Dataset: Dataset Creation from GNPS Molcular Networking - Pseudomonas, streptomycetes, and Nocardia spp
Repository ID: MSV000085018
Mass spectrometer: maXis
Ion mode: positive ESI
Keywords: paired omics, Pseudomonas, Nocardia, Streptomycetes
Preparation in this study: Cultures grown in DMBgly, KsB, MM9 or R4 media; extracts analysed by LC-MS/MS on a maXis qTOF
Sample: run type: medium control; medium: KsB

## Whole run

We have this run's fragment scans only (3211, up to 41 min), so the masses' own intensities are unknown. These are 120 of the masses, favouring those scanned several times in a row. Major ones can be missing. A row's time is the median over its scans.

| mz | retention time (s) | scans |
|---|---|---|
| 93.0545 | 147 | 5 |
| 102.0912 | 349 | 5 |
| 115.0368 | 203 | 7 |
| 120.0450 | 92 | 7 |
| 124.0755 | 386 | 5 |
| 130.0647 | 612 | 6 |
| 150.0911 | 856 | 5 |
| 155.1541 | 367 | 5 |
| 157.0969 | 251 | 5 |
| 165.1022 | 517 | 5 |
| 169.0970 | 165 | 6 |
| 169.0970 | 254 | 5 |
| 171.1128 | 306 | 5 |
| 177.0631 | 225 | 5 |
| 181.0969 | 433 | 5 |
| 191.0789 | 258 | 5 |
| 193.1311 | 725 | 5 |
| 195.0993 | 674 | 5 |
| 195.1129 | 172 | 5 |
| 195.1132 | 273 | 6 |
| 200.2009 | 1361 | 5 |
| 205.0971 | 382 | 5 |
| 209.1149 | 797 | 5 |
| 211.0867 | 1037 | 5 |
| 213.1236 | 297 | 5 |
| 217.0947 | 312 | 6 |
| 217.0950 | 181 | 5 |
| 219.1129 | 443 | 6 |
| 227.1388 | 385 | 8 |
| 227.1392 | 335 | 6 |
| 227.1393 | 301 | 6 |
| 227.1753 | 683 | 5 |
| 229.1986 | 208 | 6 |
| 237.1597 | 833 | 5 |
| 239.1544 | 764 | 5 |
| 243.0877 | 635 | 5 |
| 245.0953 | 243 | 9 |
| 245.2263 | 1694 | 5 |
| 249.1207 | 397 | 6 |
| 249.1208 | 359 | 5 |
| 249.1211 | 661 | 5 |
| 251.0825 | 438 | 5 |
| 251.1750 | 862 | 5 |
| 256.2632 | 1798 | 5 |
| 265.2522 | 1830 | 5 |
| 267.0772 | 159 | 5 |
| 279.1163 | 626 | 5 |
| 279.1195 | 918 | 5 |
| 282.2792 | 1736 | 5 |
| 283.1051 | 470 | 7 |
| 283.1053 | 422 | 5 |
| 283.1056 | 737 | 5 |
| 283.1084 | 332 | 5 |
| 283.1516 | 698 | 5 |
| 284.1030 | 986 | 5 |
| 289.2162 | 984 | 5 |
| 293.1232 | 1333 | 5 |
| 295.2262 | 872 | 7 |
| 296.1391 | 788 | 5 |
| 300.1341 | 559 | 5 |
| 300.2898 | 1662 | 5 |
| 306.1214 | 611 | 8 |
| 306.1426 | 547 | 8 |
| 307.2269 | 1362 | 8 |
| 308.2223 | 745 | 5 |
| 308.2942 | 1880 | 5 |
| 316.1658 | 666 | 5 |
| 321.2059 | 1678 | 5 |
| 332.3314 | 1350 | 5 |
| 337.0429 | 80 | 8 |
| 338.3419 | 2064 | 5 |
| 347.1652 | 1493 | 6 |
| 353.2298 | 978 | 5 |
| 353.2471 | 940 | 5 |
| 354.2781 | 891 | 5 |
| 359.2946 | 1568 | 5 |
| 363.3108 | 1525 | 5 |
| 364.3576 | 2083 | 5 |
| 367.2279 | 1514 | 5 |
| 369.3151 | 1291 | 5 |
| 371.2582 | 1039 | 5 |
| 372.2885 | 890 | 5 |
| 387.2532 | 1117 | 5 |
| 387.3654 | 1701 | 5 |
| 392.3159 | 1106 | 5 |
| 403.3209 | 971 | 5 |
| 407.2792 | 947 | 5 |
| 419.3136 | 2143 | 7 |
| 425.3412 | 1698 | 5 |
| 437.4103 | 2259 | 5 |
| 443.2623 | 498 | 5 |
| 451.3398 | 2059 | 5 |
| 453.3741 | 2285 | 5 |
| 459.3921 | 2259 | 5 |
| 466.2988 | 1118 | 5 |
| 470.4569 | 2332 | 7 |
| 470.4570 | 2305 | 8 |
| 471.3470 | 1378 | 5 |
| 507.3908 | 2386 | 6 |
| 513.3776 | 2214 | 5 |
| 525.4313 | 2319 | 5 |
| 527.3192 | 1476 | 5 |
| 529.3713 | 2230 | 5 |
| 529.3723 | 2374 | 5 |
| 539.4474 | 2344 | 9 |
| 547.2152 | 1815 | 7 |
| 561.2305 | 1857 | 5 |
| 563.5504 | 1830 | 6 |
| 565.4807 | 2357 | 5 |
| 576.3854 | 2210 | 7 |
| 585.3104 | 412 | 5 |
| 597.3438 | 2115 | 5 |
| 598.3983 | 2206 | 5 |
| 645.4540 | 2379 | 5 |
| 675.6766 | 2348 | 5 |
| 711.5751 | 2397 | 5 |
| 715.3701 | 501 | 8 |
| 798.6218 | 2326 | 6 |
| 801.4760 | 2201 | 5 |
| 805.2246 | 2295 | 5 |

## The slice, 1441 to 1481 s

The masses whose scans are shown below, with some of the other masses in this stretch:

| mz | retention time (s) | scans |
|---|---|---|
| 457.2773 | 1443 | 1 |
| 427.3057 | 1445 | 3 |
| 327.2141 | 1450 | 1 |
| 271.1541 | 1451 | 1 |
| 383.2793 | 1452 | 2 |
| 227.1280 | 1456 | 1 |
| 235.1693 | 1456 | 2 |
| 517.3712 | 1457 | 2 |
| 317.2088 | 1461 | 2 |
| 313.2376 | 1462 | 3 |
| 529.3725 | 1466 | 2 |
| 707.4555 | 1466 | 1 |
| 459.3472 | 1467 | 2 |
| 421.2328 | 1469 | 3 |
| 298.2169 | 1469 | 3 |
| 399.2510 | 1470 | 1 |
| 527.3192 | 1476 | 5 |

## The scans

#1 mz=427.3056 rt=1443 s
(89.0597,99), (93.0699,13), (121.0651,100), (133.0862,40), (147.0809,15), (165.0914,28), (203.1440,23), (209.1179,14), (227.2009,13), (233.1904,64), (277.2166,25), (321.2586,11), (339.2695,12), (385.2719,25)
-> Formula candidates: C24H43O6+ 0.57. Top candidate: [M+H]+ of C24H42O6. Under C24H43O6+: peaks explained: 277.2166 C18H29O2+, 233.1904 C16H25O+, 227.2009 C14H27O2+, 209.1179 C12H17O3+, 203.1440 C14H19O+, 165.0914 C10H13O2+, 147.0809 C10H11O+, 121.0651 C8H9O+, 93.0699 C7H9+.

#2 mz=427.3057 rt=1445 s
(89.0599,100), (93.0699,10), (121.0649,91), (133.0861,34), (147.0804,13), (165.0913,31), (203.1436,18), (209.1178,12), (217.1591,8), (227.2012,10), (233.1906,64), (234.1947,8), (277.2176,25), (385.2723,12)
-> Tentatively CC(C)(C)CC(C)(C)c1ccc(OCCOCCOCCOCCOCCO)cc1 (C24H42O6, [M+H]+).
Fragment ions: 93.0699 C7H9+ | 121.0649 C8H9O+ | 147.0804 C10H11O+ | 165.0913 C10H13O2+ | 203.1436 C14H19O+ | 209.1178 C12H17O3+ | 217.1591 C15H21O+ | 227.2012 C14H27O2+ | 233.1906 C16H25O+ | 277.2176 C18H29O2+
Chance of each structure for C24H42O6 [M+H]+: CC(C)(C)CC(C)(C)c1ccc(OCCOCCOCCOCCOCCO)cc1 (0.69) | CCCCCC(C)(C)c1ccc(OCCOCCOCCOCCOCCO)cc1 (0.03) | none of these (0.28)

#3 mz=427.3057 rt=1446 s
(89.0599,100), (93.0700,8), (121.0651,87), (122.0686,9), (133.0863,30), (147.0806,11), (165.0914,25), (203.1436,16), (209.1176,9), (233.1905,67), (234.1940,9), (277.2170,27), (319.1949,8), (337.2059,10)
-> Tentatively CC(C)(C)CC(C)(C)c1ccc(OCCOCCOCCOCCOCCO)cc1 (C24H42O6, [M+H]+).
Fragment ions: 93.0700 C7H9+ | 121.0651 C8H9O+ | 147.0806 C10H11O+ | 165.0914 C10H13O2+ | 203.1436 C14H19O+ | 209.1176 C12H17O3+ | 233.1905 C16H25O+ | 277.2170 C18H29O2+
Chance of each structure for C24H42O6 [M+H]+: CC(C)(C)CC(C)(C)c1ccc(OCCOCCOCCOCCOCCO)cc1 (0.69) | CCCCCC(C)(C)c1ccc(OCCOCCOCCOCCOCCO)cc1 (0.03) | none of these (0.28)

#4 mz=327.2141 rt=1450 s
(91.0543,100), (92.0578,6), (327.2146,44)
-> By mass alone: 91.0543 C7H7+. Formula candidates: C16H32NaO5+ 0.09.

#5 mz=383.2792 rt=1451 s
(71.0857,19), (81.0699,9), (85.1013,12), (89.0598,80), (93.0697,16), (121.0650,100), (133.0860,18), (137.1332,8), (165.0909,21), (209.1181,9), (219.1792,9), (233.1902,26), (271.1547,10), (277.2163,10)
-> Ion C22H39O5+, likely [M+H]+ of C22H38O5; structure open.
Fragment ions: 71.0857 C5H11+ | 81.0699 C6H9+ | 85.1013 C6H13+ | 93.0697 C7H9+ | 121.0650 C8H9O+ | 137.1332 C10H17+ | 165.0909 C10H13O2+ | 209.1181 C12H17O3+ | 233.1902 C16H25O+ | 271.1547 C14H23O5+ | 277.2163 C18H29O2+
Chance of each structure for C22H38O5 [M+H]+: Triton X-45(n=4), CC(C)(C)CC(C)(C)c1ccc(OCCOCCOCCOCCO)cc1 (0.20) | 2-[2-[2-[2-(4-octylphenoxy)ethoxy]ethoxy]ethoxy]ethanol, CCCCCCCCc1ccc(OCCOCCOCCOCCO)cc1 (0.08) | none of these (0.72)

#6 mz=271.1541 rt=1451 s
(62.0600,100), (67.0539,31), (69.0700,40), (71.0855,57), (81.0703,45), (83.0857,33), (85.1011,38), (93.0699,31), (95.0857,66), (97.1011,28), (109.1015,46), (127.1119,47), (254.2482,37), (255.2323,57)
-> Losses from the precursor: C6H10O5 to 109.1015. By mass alone: 127.1119 C8H15O+, 109.1015 C8H13+, 97.1011 C7H13+, 95.0857 C7H11+, 93.0699 C7H9+, 85.1011 C6H13+, 83.0857 C6H11+, 81.0703 C6H9+, 71.0855 C5H11+, 69.0700 C5H9+, 67.0539 C5H7+, 62.0600 C2H8NO+.

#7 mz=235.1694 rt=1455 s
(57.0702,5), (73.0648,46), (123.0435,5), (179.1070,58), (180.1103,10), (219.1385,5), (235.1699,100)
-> Ion C15H23O2+, likely [M+H]+ of C15H22O2; structure open.
Fragment ions: 57.0702 C4H9+ | 73.0648 C4H9O+ | 123.0435 C7H7O2+ | 179.1070 C11H15O2+ (C4H8 lost) | 219.1385 C14H19O2+ (CH4 lost) | 235.1699 precursor

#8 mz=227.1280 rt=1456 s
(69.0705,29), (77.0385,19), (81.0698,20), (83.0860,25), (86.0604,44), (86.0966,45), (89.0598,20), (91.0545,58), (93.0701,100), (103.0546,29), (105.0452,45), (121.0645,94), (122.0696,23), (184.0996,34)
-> Losses from the precursor: C6H10O4 to 81.0698. By mass alone: 105.0452 C6H5N2+, 93.0701 C7H9+, 91.0545 C7H7+, 89.0598 C4H9O2+, 86.0966 C5H12N+, 83.0860 C6H11+, 81.0698 C6H9+, 77.0385 C6H5+, 69.0705 C5H9+.

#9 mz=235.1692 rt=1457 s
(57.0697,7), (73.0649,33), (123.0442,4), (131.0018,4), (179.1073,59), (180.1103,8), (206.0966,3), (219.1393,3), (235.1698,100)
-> Ion C15H23O2+, likely [M+H]+ of C15H22O2; structure open.
Fragment ions: 57.0697 C4H9+ | 73.0649 C4H9O+ | 123.0442 C7H7O2+ | 179.1073 C11H15O2+ (C4H8 lost) | 219.1393 C14H19O2+ (CH4 lost) | 235.1698 precursor

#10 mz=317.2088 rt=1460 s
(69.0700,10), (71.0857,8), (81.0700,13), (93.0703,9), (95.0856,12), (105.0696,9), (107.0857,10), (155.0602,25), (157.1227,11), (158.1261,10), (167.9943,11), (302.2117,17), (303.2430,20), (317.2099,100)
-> Ion formula probably C18H30NaO3+.
Fragment ions: 69.0700 C5H9+ | 71.0857 C5H11+ | 81.0700 C6H9+ | 93.0703 C7H9+ | 95.0856 C7H11+ | 105.0696 C8H9+ | 107.0857 C8H11+ | 157.1227 C9H17O2+ | 317.2099 precursor

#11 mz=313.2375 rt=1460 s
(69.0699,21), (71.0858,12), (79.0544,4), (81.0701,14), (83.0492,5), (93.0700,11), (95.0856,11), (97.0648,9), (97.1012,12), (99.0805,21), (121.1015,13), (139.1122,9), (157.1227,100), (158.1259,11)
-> Composition C18H33O4+; not identified further.
Fragment ions: 69.0699 C5H9+ | 71.0858 C5H11+ | 79.0544 C6H7+ | 81.0701 C6H9+ | 83.0492 C5H7O+ | 93.0700 C7H9+ | 95.0856 C7H11+ | 97.0648 C6H9O+ | 97.1012 C7H13+ | 99.0805 C6H11O+ | 121.1015 C9H13+ | 139.1122 C9H15O+ | 157.1227 C9H17O2+

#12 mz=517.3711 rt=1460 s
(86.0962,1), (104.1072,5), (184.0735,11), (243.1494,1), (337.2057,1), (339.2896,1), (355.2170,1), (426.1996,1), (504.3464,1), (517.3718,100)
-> By mass alone: 104.1072 C5H14NO+, 86.0962 C5H12N+.

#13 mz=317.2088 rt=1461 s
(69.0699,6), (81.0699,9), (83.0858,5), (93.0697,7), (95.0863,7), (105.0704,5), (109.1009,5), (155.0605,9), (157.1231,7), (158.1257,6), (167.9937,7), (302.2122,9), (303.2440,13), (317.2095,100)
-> Ion formula probably C18H30NaO3+.
Fragment ions: 69.0699 C5H9+ | 81.0699 C6H9+ | 83.0858 C6H11+ | 93.0697 C7H9+ | 95.0863 C7H11+ | 105.0704 C8H9+ | 109.1009 C8H13+ | 157.1231 C9H17O2+ | 317.2095 precursor

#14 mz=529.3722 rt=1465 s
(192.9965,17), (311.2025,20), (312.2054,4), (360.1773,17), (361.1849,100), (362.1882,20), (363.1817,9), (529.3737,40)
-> Ion C28H58NaO3S2+, likely [M+Na]+ of C28H58O3S2; structure open.
Fragment ions: 311.2025 C16H32NaO2S+ | 361.1849 C16H34NaO3S2+ | 529.3737 precursor
Chance of each structure for C28H58O3S2 [M+Na]+: CCCCCCCCCCCCS(=O)CCOCCS(=O)CCCCCCCCCCCC (in silico) (0.21) | none of these (0.79)

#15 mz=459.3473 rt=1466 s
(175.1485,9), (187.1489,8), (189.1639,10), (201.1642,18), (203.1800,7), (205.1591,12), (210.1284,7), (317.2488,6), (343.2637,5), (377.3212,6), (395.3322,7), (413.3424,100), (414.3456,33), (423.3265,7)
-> Ion C29H47O4+, likely [M+H]+ of C29H46O4; structure open.
Fragment ions: 175.1485 C13H19+ | 187.1489 C14H19+ | 189.1639 C14H21+ | 201.1642 C15H21+ | 203.1800 C15H23+ | 205.1591 C14H21O+ | 317.2488 C21H33O2+ | 343.2637 C23H35O2+ | 377.3212 C28H41+ | 395.3322 C28H43O+ (CH2O2 + H2O lost) | 413.3424 C28H45O2+ (CH2O2 lost) | 423.3265 C29H43O2+ (2 H2O lost)

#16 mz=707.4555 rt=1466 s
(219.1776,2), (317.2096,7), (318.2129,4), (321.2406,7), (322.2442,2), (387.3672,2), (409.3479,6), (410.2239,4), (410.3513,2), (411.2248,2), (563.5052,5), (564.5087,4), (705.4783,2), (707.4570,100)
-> No annotation.

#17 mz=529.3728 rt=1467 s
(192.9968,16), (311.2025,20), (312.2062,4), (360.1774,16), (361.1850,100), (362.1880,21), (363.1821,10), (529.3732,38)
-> Ion C28H58NaO3S2+, likely [M+Na]+ of C28H58O3S2; structure open.
Fragment ions: 311.2025 C16H32NaO2S+ | 361.1850 C16H34NaO3S2+ | 529.3732 precursor
Chance of each structure for C28H58O3S2 [M+Na]+: CCCCCCCCCCCCS(=O)CCOCCS(=O)CCCCCCCCCCCC (in silico) (0.21) | none of these (0.79)

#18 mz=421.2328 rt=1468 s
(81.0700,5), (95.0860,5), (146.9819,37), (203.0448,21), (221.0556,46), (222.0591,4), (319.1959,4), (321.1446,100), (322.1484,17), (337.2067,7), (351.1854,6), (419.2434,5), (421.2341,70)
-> Composition C18H39NaO7P+; not identified further.
Fragment ions: 81.0700 C6H9+ | 95.0860 C7H11+ | 146.9819 C2H5NaO4P+ | 203.0448 C6H13NaO4P+ | 221.0556 C6H15NaO5P+ | 321.1446 C12H27NaO6P+ | 421.2341 precursor

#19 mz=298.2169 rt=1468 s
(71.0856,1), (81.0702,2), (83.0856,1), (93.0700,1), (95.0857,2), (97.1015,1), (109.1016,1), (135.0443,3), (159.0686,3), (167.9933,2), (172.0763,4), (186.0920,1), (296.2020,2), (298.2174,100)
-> Tentatively CCCCCCCCC=CCc1cc(=O)c2ccccc2[nH]1 or a related isomer (C20H27NO, [M+H]+).
Fragment ions: 71.0856 C5H11+ | 81.0702 C6H9+ | 83.0856 C6H11+ | 93.0700 C7H9+ | 95.0857 C7H11+ | 97.1015 C7H13+ | 109.1016 C8H13+ | 159.0686 C10H9NO+• | 172.0763 C11H10NO+ | 186.0920 C12H12NO+ | 298.2174 precursor

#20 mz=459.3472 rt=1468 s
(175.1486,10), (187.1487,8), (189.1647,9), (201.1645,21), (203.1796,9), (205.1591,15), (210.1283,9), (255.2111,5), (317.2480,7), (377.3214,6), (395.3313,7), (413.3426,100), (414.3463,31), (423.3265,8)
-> Ion C29H47O4+, likely [M+H]+ of C29H46O4; structure open.
Fragment ions: 175.1486 C13H19+ | 187.1487 C14H19+ | 189.1647 C14H21+ | 201.1645 C15H21+ | 203.1796 C15H23+ | 205.1591 C14H21O+ | 255.2111 C19H27+ | 317.2480 C21H33O2+ | 377.3214 C28H41+ | 395.3313 C28H43O+ (CH2O2 + H2O lost) | 413.3426 C28H45O2+ (CH2O2 lost) | 423.3265 C29H43O2+ (2 H2O lost)

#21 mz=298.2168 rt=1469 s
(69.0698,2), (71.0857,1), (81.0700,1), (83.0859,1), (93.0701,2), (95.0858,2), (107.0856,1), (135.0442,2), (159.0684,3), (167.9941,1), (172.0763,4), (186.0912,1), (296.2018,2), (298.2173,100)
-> Tentatively CCCCCCCCC=CCc1cc(=O)c2ccccc2[nH]1 or a related isomer (C20H27NO, [M+H]+).
Fragment ions: 69.0698 C5H9+ | 71.0857 C5H11+ | 81.0700 C6H9+ | 83.0859 C6H11+ | 93.0701 C7H9+ | 95.0858 C7H11+ | 107.0856 C8H11+ | 159.0684 C10H9NO+• | 172.0763 C11H10NO+ | 186.0912 C12H12NO+ | 298.2173 precursor

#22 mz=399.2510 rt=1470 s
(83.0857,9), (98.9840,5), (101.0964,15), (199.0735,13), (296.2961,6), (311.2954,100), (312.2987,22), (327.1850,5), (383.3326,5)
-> Ion formula probably C18H40O7P+. Much of the strong signal is not assigned to this ion.

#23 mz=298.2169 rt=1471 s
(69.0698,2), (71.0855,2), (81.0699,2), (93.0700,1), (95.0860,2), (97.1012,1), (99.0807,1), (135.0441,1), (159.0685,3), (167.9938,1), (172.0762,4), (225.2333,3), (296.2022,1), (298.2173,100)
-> Ion formula probably C20H28NO+.
Fragment ions: 69.0698 C5H9+ | 71.0855 C5H11+ | 81.0699 C6H9+ | 93.0700 C7H9+ | 95.0860 C7H11+ | 97.1012 C7H13+ | 99.0807 C6H11O+ | 159.0685 C10H9NO+• | 172.0762 C11H10NO+ | 298.2173 precursor

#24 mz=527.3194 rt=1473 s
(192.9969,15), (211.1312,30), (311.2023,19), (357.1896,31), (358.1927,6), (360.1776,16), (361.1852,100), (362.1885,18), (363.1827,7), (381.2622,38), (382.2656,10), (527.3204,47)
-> Tentatively Rha-C10-C10, CCCCCCCC(CC(=O)O)OC(=O)CC(CCCCCCC)OC1OC(C)C(O)C(O)C1O or a related isomer (C26H48O9, [M+Na]+).
Fragment ions: 211.1312 C10H20NaO3+ | 357.1896 C16H30NaO7+ | 381.2622 C20H38NaO5+ | 527.3204 precursor

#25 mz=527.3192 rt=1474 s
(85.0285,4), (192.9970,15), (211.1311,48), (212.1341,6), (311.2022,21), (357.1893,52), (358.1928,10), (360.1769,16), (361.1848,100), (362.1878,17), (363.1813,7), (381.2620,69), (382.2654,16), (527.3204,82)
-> Tentatively Rha-C10-C10, CCCCCCCC(CC(=O)O)OC(=O)CC(CCCCCCC)OC1OC(C)C(O)C(O)C1O or a related isomer (C26H48O9, [M+Na]+).
Fragment ions: 85.0285 C4H5O2+ | 211.1311 C10H20NaO3+ | 357.1893 C16H30NaO7+ | 381.2620 C20H38NaO5+ | 527.3204 precursor

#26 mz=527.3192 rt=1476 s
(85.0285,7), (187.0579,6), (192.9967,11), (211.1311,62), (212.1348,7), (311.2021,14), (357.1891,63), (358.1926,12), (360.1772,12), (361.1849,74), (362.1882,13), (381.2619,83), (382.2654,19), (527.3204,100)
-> Tentatively Rha-C10-C10, CCCCCCCC(CC(=O)O)OC(=O)CC(CCCCCCC)OC1OC(C)C(O)C(O)C1O or a related isomer (C26H48O9, [M+Na]+).
Fragment ions: 85.0285 C4H5O2+ | 187.0579 C6H12NaO5+ | 211.1311 C10H20NaO3+ | 357.1891 C16H30NaO7+ | 381.2619 C20H38NaO5+ | 527.3204 precursor

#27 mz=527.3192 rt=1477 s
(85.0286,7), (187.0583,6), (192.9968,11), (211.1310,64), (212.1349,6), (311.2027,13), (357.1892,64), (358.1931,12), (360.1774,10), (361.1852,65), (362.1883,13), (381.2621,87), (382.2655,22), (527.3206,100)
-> Tentatively Rha-C10-C10, CCCCCCCC(CC(=O)O)OC(=O)CC(CCCCCCC)OC1OC(C)C(O)C(O)C1O or a related isomer (C26H48O9, [M+Na]+).
Fragment ions: 85.0286 C4H5O2+ | 187.0583 C6H12NaO5+ | 211.1310 C10H20NaO3+ | 357.1892 C16H30NaO7+ | 381.2621 C20H38NaO5+ | 527.3206 precursor

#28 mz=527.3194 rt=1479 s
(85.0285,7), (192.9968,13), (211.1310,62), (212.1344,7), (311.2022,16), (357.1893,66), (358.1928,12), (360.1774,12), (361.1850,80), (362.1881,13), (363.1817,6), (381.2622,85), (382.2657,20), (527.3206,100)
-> Tentatively Rha-C10-C10, CCCCCCCC(CC(=O)O)OC(=O)CC(CCCCCCC)OC1OC(C)C(O)C(O)C1O or a related isomer (C26H48O9, [M+Na]+).
Fragment ions: 85.0285 C4H5O2+ | 211.1310 C10H20NaO3+ | 357.1893 C16H30NaO7+ | 381.2622 C20H38NaO5+ | 527.3206 precursor

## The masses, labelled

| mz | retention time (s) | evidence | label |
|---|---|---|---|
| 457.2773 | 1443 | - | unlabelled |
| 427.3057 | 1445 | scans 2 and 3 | tentatively CC(C)(C)CC(C)(C)c1ccc(OCCOCCOCCOCCOCCO)cc1, C24H42O6 [M+H]+, usually a lab contaminant |
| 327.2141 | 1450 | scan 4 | unlabelled |
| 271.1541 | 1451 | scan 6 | unlabelled |
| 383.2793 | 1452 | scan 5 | probably C22H38O5 [M+H]+, in a PEG-type series, so probably a contaminant |
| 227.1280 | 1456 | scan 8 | unlabelled |
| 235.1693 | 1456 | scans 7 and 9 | probably C15H22O2 [M+H]+ |
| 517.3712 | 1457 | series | probably an ethoxylated polymer, one of a series 44.026 Da apart in neutral mass |
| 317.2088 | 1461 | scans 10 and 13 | tentatively C18H30NaO3+ |
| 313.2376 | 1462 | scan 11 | C18H33O4+ |
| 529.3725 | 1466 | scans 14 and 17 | probably C28H58O3S2 [M+Na]+ |
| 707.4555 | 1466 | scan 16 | unlabelled |
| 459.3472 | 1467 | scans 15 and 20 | probably C29H46O4 [M+H]+ |
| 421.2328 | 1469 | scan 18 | C18H39NaO7P+ |
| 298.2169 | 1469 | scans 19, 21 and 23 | tentatively CCCCCCCCC=CCc1cc(=O)c2ccccc2[nH]1 or an isomer, C20H27NO [M+H]+ |
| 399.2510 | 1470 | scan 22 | tentatively C18H40O7P+ (the spectrum may be mixed) |
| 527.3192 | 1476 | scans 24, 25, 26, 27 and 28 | tentatively Rha-C10-C10 or an isomer, C26H48O9 [M+Na]+ |